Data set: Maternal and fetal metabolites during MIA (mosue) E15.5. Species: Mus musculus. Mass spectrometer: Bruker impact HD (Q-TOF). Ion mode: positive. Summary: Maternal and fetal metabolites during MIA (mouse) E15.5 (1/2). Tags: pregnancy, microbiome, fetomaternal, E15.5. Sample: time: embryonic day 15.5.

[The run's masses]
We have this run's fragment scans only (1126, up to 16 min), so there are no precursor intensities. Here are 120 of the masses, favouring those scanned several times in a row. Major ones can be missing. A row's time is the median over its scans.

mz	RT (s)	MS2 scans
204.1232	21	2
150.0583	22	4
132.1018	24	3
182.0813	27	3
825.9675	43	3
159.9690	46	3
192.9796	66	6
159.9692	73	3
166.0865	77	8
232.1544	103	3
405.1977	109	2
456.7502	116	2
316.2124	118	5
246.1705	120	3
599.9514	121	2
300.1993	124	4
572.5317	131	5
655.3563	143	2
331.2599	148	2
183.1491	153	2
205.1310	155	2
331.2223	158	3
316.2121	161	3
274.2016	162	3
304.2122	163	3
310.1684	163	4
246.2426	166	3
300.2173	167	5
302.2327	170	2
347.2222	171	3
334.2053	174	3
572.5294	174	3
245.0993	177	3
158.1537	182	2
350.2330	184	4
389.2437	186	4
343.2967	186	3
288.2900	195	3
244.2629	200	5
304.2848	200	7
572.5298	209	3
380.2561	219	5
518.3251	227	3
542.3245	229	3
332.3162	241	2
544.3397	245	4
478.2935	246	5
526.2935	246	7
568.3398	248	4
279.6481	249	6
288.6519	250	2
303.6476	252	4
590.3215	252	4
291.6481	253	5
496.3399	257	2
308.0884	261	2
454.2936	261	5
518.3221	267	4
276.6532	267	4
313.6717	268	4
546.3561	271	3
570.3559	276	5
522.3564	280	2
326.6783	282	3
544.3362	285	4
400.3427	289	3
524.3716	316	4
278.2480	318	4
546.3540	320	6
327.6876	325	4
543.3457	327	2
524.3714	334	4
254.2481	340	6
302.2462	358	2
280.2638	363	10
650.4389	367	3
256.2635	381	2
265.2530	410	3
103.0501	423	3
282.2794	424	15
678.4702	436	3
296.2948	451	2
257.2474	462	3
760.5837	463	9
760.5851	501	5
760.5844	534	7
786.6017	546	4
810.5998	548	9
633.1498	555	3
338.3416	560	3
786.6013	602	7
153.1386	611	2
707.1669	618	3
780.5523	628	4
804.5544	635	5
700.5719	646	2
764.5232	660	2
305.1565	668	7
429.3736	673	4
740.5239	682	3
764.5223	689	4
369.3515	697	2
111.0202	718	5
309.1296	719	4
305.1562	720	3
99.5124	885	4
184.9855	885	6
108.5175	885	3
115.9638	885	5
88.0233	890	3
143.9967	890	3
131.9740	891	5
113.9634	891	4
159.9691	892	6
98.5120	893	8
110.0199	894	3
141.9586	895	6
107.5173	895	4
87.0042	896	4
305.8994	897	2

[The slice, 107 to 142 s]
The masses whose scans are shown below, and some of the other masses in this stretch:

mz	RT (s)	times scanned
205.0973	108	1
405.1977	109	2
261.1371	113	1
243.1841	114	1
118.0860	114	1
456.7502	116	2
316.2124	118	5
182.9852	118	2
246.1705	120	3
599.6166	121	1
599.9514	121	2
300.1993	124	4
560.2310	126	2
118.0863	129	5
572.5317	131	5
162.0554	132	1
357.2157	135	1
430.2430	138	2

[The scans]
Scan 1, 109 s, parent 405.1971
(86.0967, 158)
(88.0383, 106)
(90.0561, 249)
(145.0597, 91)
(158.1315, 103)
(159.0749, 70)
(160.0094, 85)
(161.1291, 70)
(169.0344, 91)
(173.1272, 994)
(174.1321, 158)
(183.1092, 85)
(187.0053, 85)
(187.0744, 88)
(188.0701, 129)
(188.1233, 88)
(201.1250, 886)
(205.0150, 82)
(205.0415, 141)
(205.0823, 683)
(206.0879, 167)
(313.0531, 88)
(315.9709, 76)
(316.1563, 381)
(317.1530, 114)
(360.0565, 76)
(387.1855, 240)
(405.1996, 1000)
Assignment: Losses from the precursor: H2O to 387.1855. Fragments with one fitting formula: 145.0597 C5H9N2O3+, 88.0383 C3H6NO2+, 86.0967 C5H12N+. Commonly read as 86.0967 (leucine or isoleucine immonium), though other structures fit. Formula candidates: C16H29N4O8+ 0.11. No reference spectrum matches.

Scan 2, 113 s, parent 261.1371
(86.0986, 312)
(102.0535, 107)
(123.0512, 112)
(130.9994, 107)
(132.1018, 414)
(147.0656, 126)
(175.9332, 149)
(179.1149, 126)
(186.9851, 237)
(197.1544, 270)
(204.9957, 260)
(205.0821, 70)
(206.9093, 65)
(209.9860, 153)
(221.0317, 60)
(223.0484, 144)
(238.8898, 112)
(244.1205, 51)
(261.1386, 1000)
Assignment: Fragments with one fitting formula: 132.1018 C6H14NO2+, 102.0535 C4H8NO2+. Formula: undetermined. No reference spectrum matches.

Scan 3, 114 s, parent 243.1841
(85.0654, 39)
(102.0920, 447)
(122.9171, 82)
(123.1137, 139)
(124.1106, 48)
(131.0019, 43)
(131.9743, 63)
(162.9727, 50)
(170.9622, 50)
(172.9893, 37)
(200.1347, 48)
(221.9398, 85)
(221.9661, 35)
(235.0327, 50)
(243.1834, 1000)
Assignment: Fragments with one fitting formula: 102.0920 C5H12NO+. Formula: undetermined. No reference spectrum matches.

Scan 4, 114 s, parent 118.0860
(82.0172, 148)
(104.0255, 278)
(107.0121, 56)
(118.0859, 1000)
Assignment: Ion formula C5H12NO2+; adduct and structure open.

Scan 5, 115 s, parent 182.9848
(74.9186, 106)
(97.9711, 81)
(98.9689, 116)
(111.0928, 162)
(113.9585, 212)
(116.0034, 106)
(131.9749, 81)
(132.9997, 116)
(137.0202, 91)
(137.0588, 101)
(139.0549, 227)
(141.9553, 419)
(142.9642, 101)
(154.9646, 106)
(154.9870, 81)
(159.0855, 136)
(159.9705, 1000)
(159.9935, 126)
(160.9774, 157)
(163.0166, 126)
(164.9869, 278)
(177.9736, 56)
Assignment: Reads as inorganic or metal-containing ion. A better scan would help confirm this.

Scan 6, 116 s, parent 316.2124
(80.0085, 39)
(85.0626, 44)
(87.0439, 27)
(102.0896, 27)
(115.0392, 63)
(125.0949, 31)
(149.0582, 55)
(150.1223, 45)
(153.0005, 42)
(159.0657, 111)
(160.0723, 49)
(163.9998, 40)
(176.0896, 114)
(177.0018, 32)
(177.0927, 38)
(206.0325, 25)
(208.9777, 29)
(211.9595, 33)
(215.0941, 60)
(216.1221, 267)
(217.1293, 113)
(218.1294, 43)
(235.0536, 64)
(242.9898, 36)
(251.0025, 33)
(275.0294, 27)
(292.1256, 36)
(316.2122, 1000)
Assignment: C16H30NO5+; most likely C16H29NO5 as [M+H]+. No structure assigned.

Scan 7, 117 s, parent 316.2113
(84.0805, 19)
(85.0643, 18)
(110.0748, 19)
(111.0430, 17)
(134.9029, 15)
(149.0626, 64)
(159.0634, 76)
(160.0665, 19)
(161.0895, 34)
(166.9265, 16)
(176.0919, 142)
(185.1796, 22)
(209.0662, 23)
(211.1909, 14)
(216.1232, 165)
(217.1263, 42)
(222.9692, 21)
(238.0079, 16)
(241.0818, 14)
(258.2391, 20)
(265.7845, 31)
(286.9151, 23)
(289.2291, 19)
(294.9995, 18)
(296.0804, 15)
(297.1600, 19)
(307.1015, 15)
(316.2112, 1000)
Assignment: C16H30NO5+; most likely C16H29NO5 as [M+H]+. No structure assigned.
Fragment ions:
- m/z 84.0805 C5H10N+
- m/z 85.0643 C5H9O+
- m/z 111.0430 C6H7O2+
- m/z 159.0634 C7H11O4+
- m/z 176.0919 C7H14NO4+
- m/z 216.1232 C10H18NO4+
- m/z 316.2112 precursor
Candidates for C16H29NO5 [M+H]+, with the chance of each:
- COC(=O)CCC(=O)OCCN1C(C)(C)CC(O)CC1(C)C: 43%
- C=C(CC(=O)OC)OOCCN1C(C)(C)CC(O)CC1(C)C: 18%
- none of these: 39%

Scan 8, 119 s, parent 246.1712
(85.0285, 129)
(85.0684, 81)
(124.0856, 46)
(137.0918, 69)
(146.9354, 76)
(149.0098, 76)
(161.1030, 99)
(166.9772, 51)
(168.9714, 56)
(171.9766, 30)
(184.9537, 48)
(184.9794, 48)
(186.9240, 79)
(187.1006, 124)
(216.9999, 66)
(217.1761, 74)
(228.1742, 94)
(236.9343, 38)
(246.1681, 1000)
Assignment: Ion formula probably C12H24NO4+. A better scan would help confirm this.

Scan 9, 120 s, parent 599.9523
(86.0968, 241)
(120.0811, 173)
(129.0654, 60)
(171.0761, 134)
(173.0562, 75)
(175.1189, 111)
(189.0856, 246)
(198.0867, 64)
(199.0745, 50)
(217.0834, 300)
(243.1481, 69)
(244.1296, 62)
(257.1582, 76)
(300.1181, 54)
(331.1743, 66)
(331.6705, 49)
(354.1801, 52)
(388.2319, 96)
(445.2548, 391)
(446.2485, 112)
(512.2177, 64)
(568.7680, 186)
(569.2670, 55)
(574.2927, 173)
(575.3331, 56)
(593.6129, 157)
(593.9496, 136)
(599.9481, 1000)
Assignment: Fragments with one fitting formula: 120.0811 C8H10N+, 86.0968 C5H12N+. Commonly read as 120.0811 (phenylalanine immonium), 86.0968 (leucine or isoleucine immonium), though other structures fit. Formula: undetermined. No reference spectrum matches.

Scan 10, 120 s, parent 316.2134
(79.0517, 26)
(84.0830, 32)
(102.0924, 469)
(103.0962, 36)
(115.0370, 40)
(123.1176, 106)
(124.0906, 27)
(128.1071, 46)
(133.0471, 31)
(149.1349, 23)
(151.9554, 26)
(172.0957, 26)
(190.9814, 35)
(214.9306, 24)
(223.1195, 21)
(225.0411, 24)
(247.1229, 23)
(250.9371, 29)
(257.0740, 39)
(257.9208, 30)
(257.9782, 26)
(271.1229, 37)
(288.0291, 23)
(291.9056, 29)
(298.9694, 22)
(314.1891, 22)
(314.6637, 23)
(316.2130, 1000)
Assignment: Ion formula probably C16H30NO5+. A better scan would help confirm this.

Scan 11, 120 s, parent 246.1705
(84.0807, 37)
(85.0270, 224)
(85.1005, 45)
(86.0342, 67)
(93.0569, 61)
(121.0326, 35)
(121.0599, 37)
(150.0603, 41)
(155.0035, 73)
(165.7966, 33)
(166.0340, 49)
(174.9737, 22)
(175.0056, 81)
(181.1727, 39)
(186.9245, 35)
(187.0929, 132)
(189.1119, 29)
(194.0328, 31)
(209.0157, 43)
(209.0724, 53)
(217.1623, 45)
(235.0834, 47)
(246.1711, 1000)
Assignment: Fragments with one fitting formula: 85.1005 C6H13+, 84.0807 C5H10N+. Commonly read as 84.0807 (lysine or pipecolate immonium), though other structures fit. Formula: undetermined. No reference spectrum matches.

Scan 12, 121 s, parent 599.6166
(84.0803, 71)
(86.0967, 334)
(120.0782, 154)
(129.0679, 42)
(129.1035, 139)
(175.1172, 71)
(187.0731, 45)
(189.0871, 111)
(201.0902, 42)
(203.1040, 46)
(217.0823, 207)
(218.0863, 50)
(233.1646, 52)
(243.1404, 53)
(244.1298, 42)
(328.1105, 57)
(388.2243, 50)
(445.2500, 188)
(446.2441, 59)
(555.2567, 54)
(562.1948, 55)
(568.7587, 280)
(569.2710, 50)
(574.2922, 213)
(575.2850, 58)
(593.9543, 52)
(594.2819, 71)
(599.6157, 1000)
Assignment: Fragments with one fitting formula: 86.0967 C5H12N+, 84.0803 C5H10N+. Commonly read as 86.0967 (leucine or isoleucine immonium), 84.0803 (lysine or pipecolate immonium), though other structures fit. Formula: undetermined. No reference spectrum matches.

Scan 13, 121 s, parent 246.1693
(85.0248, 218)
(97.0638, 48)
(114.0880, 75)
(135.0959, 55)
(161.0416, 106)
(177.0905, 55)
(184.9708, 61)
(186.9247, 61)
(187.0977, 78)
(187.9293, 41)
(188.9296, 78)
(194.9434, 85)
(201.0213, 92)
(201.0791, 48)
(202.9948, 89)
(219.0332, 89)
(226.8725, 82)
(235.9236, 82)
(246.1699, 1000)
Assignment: Ion formula probably C12H24NO4+. A better scan would help confirm this.

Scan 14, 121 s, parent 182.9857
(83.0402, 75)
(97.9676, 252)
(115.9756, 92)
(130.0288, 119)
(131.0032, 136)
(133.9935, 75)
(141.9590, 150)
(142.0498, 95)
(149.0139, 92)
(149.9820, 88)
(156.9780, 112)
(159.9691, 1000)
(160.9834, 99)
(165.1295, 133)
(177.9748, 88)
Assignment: Reads as inorganic or metal-containing ion.

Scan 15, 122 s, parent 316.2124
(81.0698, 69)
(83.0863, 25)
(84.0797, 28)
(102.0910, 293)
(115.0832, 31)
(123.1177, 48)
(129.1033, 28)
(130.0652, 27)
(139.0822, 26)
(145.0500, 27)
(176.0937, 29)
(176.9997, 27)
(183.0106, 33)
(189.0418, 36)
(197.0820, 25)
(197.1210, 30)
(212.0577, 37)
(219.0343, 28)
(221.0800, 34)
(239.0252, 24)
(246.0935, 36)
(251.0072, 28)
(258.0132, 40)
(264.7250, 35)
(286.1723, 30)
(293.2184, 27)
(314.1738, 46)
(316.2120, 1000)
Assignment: Ion formula probably C16H30NO5+. A better scan would help confirm this.

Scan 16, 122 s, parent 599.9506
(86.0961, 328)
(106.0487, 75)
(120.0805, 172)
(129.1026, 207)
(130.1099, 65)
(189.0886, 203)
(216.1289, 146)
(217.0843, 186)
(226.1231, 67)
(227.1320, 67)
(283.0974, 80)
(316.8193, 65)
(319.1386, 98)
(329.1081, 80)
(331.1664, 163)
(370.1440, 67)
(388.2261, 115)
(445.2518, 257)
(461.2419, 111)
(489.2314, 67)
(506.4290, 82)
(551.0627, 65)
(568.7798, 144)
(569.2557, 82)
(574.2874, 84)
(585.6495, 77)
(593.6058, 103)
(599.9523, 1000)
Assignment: Fragments with one fitting formula: 129.1026 C6H13N2O+, 120.0805 C8H10N+, 106.0487 C3H8NO3+, 86.0961 C5H12N+. Commonly read as 120.0805 (phenylalanine immonium), 86.0961 (leucine or isoleucine immonium), though other structures fit. Formula: undetermined. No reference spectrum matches.

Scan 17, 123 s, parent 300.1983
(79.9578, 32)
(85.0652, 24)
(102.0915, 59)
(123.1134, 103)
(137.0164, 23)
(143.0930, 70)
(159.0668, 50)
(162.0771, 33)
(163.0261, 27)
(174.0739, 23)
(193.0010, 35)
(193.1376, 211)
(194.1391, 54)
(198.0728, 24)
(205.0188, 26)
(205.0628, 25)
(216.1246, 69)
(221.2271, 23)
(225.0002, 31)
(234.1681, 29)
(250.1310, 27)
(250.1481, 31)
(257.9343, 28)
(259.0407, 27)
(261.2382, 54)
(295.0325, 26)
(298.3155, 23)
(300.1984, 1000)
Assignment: Fragments with one fitting formula: 102.0915 C5H12NO+, 85.0652 C5H9O+. Formula: undetermined. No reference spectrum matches.

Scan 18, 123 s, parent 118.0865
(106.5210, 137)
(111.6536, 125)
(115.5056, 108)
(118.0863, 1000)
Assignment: Ion formula probably C5H12NO2+. A better scan would help confirm this.

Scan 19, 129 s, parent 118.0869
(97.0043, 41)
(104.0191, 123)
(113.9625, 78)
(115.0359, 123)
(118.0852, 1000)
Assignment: Ion formula probably C5H12NO2+. A better scan would help confirm this.

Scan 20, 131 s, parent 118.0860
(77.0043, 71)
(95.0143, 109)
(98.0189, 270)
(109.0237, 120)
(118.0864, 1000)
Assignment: Ion formula C5H12NO2+; adduct and structure open.

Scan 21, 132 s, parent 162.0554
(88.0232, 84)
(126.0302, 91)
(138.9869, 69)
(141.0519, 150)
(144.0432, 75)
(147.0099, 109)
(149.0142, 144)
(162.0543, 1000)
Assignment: Ion formula probably C9H8NO2+. A better scan would help confirm this.

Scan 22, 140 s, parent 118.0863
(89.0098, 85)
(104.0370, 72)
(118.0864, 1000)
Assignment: Ion formula probably C5H12NO2+. A better scan would help confirm this.

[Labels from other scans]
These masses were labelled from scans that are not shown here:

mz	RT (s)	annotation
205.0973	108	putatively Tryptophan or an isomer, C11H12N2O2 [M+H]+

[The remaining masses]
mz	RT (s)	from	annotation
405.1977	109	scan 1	unassigned
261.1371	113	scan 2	unassigned
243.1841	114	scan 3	unassigned
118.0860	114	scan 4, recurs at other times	probably C5H12NO2+ (perhaps background, or a peak's tail)
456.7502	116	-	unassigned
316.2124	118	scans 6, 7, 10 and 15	probably C16H29NO5 [M+H]+
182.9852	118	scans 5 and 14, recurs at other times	probably an inorganic or metal-containing ion (perhaps background, or a peak's tail)
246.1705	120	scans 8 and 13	tentatively C12H24NO4+
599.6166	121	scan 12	unassigned
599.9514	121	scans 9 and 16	unassigned
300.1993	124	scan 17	unassigned
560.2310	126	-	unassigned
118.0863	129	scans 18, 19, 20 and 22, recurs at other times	tentatively C5H12NO2+ (perhaps background, or a peak's tail)
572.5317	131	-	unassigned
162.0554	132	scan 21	tentatively C9H8NO2+
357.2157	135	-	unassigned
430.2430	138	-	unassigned